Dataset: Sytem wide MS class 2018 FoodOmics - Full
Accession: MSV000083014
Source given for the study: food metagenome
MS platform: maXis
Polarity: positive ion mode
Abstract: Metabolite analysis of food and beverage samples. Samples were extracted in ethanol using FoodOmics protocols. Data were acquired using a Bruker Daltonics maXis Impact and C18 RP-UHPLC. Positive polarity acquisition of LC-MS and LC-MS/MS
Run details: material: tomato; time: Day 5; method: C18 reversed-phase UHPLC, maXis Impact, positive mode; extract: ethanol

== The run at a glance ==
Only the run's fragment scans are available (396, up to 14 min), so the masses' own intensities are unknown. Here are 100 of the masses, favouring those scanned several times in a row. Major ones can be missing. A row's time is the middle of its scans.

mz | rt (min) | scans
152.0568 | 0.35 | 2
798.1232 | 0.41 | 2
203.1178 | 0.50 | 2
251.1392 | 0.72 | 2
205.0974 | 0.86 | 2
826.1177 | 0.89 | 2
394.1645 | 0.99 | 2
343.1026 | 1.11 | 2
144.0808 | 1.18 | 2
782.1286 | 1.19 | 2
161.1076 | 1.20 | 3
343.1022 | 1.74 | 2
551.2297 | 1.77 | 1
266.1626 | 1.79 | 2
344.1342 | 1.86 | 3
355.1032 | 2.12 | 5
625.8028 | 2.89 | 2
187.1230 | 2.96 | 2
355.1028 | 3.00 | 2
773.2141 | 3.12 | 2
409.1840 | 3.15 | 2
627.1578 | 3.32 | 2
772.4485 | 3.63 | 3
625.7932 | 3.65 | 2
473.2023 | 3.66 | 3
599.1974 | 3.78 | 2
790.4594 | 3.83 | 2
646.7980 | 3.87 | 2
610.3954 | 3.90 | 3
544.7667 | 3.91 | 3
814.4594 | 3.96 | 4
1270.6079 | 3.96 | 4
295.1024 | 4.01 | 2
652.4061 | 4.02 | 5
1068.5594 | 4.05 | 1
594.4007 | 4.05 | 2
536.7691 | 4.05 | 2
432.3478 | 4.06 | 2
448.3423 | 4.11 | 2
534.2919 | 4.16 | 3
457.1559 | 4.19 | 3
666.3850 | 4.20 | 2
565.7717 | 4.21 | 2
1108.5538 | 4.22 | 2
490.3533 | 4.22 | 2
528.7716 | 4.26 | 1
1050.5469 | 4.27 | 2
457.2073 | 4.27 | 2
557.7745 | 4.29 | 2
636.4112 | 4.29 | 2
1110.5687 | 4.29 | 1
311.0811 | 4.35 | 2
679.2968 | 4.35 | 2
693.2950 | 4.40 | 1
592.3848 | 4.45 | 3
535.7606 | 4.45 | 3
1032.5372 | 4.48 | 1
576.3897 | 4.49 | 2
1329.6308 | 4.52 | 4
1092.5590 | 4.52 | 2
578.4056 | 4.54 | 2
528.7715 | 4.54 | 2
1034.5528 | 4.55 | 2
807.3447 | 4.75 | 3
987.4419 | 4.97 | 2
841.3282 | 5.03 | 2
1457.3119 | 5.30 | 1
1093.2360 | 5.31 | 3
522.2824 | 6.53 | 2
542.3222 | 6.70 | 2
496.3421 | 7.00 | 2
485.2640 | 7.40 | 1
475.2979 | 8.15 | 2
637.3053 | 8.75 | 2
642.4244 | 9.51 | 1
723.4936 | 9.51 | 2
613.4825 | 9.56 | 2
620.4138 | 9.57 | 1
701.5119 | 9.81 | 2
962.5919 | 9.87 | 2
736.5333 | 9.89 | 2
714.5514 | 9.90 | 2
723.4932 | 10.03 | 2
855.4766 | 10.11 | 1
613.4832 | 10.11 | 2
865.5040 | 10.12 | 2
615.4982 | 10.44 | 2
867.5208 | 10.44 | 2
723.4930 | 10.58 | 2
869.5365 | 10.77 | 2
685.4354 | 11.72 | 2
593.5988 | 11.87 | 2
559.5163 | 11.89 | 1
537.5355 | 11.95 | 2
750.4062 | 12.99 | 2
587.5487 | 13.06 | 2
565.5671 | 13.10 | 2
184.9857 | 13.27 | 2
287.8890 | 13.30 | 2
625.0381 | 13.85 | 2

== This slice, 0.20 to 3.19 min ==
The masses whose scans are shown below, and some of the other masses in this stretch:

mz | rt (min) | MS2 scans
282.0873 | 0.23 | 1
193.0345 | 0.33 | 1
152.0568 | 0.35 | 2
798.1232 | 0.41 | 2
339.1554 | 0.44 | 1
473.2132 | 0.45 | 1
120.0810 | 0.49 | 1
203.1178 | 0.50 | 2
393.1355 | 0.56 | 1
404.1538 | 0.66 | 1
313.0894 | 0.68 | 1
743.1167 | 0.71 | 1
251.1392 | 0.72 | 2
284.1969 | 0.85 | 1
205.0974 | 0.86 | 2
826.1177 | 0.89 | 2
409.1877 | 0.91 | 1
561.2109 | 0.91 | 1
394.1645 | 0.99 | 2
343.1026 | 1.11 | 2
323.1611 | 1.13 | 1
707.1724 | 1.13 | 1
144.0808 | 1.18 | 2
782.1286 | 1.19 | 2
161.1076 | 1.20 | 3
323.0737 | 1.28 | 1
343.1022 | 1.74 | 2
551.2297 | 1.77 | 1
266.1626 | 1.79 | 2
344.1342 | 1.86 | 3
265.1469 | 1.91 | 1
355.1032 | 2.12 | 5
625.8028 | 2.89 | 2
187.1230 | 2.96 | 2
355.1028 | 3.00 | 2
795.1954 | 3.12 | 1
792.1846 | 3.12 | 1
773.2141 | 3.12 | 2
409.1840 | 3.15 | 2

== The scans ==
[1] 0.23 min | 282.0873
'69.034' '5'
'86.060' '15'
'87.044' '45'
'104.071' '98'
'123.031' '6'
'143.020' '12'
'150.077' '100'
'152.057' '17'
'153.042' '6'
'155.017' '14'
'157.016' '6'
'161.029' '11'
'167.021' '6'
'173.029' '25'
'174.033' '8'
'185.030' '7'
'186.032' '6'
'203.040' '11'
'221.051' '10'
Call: By mass alone: 150.077 C6H8N5+, 104.071 C4H10NO2+, 87.044 C4H7O2+, 86.060 C4H8NO+.

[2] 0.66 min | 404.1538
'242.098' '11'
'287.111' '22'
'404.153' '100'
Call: Tentative composition C15H27NNaO10+. Confidence 0.69.
Peaks:
- m/z 287.111 C11H20NaO7+
- m/z 404.153 C15H27NNaO10+ precursor

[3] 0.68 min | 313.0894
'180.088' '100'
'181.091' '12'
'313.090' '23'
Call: Tentative composition C12H18NaO8+. This scan alone may not settle the call. Much of the strong signal is not assigned to this ion.

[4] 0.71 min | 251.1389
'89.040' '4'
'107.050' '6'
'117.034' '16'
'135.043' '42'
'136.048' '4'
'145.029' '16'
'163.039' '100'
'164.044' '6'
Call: [M+H]+ of C13H18N2O3, probably Caffeoyl putrescin, NCCCCNC(=O)C=Cc1ccc(O)c(O)c1. Confidence 0.88.
Peaks:
- m/z 107.050 C7H7O+
- m/z 117.034 C8H5O+
- m/z 135.043 C8H7O2+ (piece *C=Cc1ccc(O)c(O)c1)
- m/z 163.039 C9H7O3+ caffeoyl acylium
Ranked candidates for C13H18N2O3 [M+H]+:
- Caffeoyl putrescin, NCCCCNC(=O)C=Cc1ccc(O)c(O)c1, p=88%
- other, p=12%

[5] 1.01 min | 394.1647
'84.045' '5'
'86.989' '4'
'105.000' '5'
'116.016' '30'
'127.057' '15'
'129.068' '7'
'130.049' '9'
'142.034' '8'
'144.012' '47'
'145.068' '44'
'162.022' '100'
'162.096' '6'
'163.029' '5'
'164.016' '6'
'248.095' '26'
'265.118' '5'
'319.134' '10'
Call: Likely formula C15H27N3O7S ([M+H]+, ion C15H28N3O7S+). Confidence 0.99. Class: Carboxylic acids and derivatives.
Peaks:
- m/z 84.045 C4H6NO+
- m/z 86.989 C3H3OS+
- m/z 105.000 C3H5O2S+
- m/z 116.016 C4H6NOS+
- m/z 127.057 C7H11S+
- m/z 130.049 C5H8NO3+
- m/z 142.034 C2H8NO6+
- m/z 144.012 C5H6NO2S+
- m/z 145.068 C7H13OS+
- m/z 162.022 C5H8NO3S+
- m/z 162.096 C7H16NOS+
- m/z 164.016 C8H6NOS+
- m/z 248.095 C10H18NO4S+
- m/z 265.118 C13H17N2O4+
Ranked candidates for C15H27N3O7S [M+H]+:
- NC(CCC(=O)NC(CSCCCCCO)C(=O)NCC(=O)O)C(=O)O, p=9%
- CC(C)(CCO)SCC(NC(=O)CCC(N)C(=O)O)C(=O)NCC(=O)O, p=9%
- CCCC(O)CSCC(NC(=O)CCC(N)C(=O)O)C(=O)NCC(=O)O, p=5%
- other, p=77%

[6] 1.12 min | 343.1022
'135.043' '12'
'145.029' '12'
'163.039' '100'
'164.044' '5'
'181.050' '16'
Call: Likely Caffeic acid hexoside, O=C(C=Cc1ccc(O)c(O)c1)OC1OC(CO)C(O)C(O)C1O or a close isomer (C15H18O9, [M+H]+). Confidence 0.80.
Peaks:
- m/z 145.029 C9H5O2+
- m/z 163.039 C9H7O3+
- m/z 181.050 C9H9O4+
Ranked candidates for C15H18O9 [M+H]+:
- Caffeic acid hexoside, O=C(C=Cc1ccc(O)c(O)c1)OC1OC(CO)C(O)C(O)C1O, p=30%
- Caffeic acid 3-glucoside, O=C(O)C=Cc1ccc(O)c(OC2OC(CO)C(O)C(O)C2O)c1, p=4%
- other, p=66%

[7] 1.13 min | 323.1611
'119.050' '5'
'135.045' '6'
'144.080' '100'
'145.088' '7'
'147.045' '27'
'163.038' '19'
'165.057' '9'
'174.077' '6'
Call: Likely formula C16H22N2O5 ([M+H]+, ion C16H23N2O5+).

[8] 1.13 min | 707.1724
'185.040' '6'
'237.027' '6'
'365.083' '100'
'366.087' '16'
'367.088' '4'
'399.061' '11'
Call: Candidate ion formulas, none certain: C34H31N2O15+, score 0.44.

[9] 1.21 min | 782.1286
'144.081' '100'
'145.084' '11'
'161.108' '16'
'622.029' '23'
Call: By mass alone: 161.108 C10H13N2+, 144.081 C10H10N+.

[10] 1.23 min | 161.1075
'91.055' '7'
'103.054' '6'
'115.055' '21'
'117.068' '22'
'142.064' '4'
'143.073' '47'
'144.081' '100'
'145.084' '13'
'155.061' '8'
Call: [M+H]+ of C10H12N2, probably Tryptamine, NCCc1c[nH]c2ccccc12. Confidence 0.83.
Peaks:
- m/z 91.055 C7H7+
- m/z 103.054 C8H7+
- m/z 115.055 C9H7+
- m/z 143.073 C10H9N+•
- m/z 144.081 C10H10N+
Ranked candidates for C10H12N2 [M+H]+:
- Tryptamine, NCCc1c[nH]c2ccccc12, p=83%
- other, p=17%

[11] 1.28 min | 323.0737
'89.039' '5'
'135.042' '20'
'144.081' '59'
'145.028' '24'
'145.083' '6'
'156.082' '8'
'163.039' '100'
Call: By mass alone: 144.081 C10H10N+, 89.039 C7H5+.

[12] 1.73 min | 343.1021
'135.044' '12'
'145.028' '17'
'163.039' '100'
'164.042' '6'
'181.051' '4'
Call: Likely Caffeic acid hexoside, O=C(C=Cc1ccc(O)c(O)c1)OC1OC(CO)C(O)C(O)C1O or a close isomer (C15H18O9, [M+H]+). Confidence 0.80.
Peaks:
- m/z 135.044 C8H7O2+
- m/z 145.028 C9H5O2+
- m/z 163.039 C9H7O3+
Ranked candidates for C15H18O9 [M+H]+:
- Caffeic acid hexoside, O=C(C=Cc1ccc(O)c(O)c1)OC1OC(CO)C(O)C(O)C1O, p=39%
- Caffeic acid 3-glucoside, O=C(O)C=Cc1ccc(O)c(OC2OC(CO)C(O)C(O)C2O)c1, p=4%
- other, p=57%

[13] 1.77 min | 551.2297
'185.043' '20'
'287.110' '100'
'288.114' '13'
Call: Tentative composition C22H40NaO14+. Confidence 0.70.
Peaks:
- m/z 185.043 C6H10NaO5+
- m/z 287.110 C11H20NaO7+

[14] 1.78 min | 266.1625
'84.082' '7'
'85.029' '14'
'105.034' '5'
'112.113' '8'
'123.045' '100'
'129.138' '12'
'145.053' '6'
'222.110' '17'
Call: By mass alone: 129.138 C7H17N2+.

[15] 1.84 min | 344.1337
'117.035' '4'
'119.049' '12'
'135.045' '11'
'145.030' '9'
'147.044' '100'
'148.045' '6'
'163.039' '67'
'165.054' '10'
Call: Likely formula C15H18O8 ([M+NH4]+, ion C15H22NO8+). Confidence 0.90.
Peaks:
- m/z 119.049 C8H7O+
- m/z 135.045 C8H7O2+
- m/z 147.044 C9H7O2+
- m/z 163.039 C9H7O3+
- m/z 165.054 C9H9O3+

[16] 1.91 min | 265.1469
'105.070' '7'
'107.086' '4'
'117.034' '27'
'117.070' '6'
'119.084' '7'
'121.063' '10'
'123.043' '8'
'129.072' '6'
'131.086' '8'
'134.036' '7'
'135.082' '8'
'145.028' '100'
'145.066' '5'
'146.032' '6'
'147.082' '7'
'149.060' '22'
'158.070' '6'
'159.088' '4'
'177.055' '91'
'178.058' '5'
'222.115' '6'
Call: By mass alone: 131.086 C10H11+, 117.070 C9H9+, 105.070 C8H9+.

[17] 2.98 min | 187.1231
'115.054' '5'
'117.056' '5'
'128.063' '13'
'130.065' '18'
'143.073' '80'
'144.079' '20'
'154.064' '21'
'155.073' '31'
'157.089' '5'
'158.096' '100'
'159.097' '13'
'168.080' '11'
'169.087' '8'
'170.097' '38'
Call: [M+H]+ of C12H14N2; best candidate, uncertain: Tetrahydroharman, CC1NCCc2c1[nH]c1ccccc21. Confidence 0.63.
Peaks:
- m/z 115.054 C9H7+
- m/z 128.063 C10H8+•
- m/z 130.065 C9H8N+
- m/z 143.073 C10H9N+•
- m/z 155.073 C11H9N+•
- m/z 158.096 C11H12N+
- m/z 170.097 C12H12N+
Ranked candidates for C12H14N2 [M+H]+:
- Tetrahydroharman, CC1NCCc2c1[nH]c1ccccc21, p=63%
- 1-methyl-2,3,4,5-tetrahydro-1H-pyrido[4,3-b]indole, CC1NCCc2[nH]c3ccccc3c21, p=6%
- other, p=31%

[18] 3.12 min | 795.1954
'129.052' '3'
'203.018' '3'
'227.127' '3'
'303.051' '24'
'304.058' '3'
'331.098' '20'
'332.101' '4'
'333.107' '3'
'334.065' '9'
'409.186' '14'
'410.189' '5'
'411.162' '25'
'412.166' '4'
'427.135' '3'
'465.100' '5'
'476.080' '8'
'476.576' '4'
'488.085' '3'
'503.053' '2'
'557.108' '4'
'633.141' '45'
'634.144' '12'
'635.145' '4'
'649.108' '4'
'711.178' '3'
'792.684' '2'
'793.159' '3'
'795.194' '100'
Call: Likely formula C33H40O21 ([M+Na]+, ion C33H40NaO21+). Confidence 0.98.
Peaks:
- m/z 129.052 C4H10NaO3+
- m/z 203.018 C7H7O7+
- m/z 409.186 C21H29O8+
- m/z 411.162 C18H28NaO9+
- m/z 465.100 C19H22NaO12+
- m/z 476.080 C18H20O15+•
- m/z 503.053 C15H19O19+
- m/z 633.141 C27H30NaO16+
- m/z 711.178 C31H35O19+
- m/z 795.194 C33H40NaO21+ precursor
Ranked candidates for C33H40O21 [M+Na]+:
- CC1OC(OCC2OC(Oc3cc4c(=O)cc(OC5OC(CO)C(O)C(O)C5O)cc-4oc3-c3cc(O)c(O)c(O)c3)C(O)C(O)C2O)C(O)C(O)C1O, p=8%
- quercetin 3-rutinoside-7-galactoside, CC1OC(OCC2OC(Oc3c(-c4ccc(O)c(O)c4)oc4cc(OC5OC(CO)C(O)C(O)C5O)cc(O)c4c3=O)C(O)C(O)C2O)C(O)C(O)C1O, p=5%
- other, p=87%

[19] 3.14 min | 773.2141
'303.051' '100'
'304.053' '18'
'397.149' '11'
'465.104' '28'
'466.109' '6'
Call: Elutes with scan 18, and together they fit one molecule, C33H40O21, as [M+Na]+ there and [M+H]+ here. [M+H]+ of C33H40O21; a weak lead is CC1OC(OCC2OC(Oc3cc(O)c4c(=O)c(OC5OC(CO)C(O)C(O)C5O)c(-c5ccc(O)c(O)c5)oc4c3)C(O)C(O)C2O)C(O)C(O)C1O or something close to it. Confidence 0.53.
Peaks:
- m/z 303.051 C15H11O7+
- m/z 397.149 C19H25O9+
- m/z 465.104 C21H21O12+

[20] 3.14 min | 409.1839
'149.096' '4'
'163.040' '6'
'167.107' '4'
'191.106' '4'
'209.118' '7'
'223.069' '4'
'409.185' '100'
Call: Likely formula C19H30O8 ([M+Na]+, ion C19H30NaO8+). This scan alone may not settle the call. Confidence 0.72.
Peaks:
- m/z 149.096 C10H13O+
- m/z 163.040 C9H7O3+
- m/z 167.107 C10H15O2+
- m/z 191.106 C12H15O2+
- m/z 209.118 C12H17O3+
- m/z 409.185 C19H30NaO8+ precursor

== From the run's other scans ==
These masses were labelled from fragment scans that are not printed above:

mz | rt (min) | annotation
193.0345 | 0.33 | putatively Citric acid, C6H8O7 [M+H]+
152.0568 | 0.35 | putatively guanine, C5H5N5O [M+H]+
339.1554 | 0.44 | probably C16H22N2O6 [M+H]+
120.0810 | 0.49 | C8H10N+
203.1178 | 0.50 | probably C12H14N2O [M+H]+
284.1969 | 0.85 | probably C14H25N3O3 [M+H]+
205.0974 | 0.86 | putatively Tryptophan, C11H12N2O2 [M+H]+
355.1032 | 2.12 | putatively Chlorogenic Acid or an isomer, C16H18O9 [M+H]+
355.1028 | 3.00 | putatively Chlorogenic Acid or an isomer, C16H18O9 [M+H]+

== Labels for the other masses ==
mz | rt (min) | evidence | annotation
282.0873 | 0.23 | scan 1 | not assigned
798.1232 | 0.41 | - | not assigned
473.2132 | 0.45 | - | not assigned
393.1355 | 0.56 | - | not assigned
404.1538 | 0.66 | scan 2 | tentatively C15H27NNaO10+
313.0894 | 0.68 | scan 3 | tentatively C12H18NaO8+ (the spectrum may be mixed)
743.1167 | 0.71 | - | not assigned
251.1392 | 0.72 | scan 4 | likely Caffeoyl putrescin, C13H18N2O3 [M+H]+
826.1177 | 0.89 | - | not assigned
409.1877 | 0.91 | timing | probably [2M+H]+ of the molecule that gives 205.0974 (putatively Tryptophan)
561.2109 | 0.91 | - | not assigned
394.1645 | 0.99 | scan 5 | probably C15H27N3O7S [M+H]+
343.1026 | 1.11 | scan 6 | likely Caffeic acid hexoside or an isomer, C15H18O9 [M+H]+
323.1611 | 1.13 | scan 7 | probably C16H22N2O5 [M+H]+
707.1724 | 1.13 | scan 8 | not assigned
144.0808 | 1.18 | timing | probably [M+H-NH3]+ of the molecule that gives 161.1076 (likely Tryptamine)
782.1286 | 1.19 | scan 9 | not assigned
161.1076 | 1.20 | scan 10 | likely Tryptamine, C10H12N2 [M+H]+
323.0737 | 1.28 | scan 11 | not assigned
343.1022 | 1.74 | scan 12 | likely Caffeic acid hexoside or an isomer, C15H18O9 [M+H]+
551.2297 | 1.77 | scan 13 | tentatively C22H40NaO14+
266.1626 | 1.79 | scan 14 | not assigned
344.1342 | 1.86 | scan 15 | probably C15H18O8 [M+NH4]+
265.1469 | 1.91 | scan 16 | not assigned
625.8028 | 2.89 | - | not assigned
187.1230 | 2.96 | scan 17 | tentatively Tetrahydroharman, C12H14N2 [M+H]+
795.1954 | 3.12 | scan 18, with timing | probably [M+Na]+ of the molecule that gives 773.2141 (C33H40O21)
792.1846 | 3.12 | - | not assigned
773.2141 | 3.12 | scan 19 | tentatively CC1OC(OCC2OC(Oc3cc(O)c4c(=O)c(OC5OC(CO)C(O)C(O)C5O)c(-c5ccc(O)c(O)c5)oc4c3)C(O)C(O)C2O)C(O)C(O)C1O or an isomer, C33H40O21 [M+H]+
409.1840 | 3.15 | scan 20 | probably C19H30O8 [M+Na]+

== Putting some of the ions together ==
- At 0.86 min, 2 masses probably come from one molecule, putatively Tryptophan (C11H12N2O2): 205.0974 [M+H]+ and 409.1877 [2M+H]+.
- At 1.20 min, 2 masses probably come from one molecule, likely Tryptamine (C10H12N2): 161.1076 [M+H]+ and 144.0808 [M+H-NH3]+.
- At 3.12 min, 2 masses probably come from one molecule, tentatively CC1OC(OCC2OC(Oc3cc(O)c4c(=O)c(OC5OC(CO)C(O)C(O)C5O)c(-c5ccc(O)c(O)c5)oc4c3)C(O)C(O)C2O)C(O)C(O)C1O or an isomer (C33H40O21): 773.2141 [M+H]+ and 795.1954 [M+Na]+.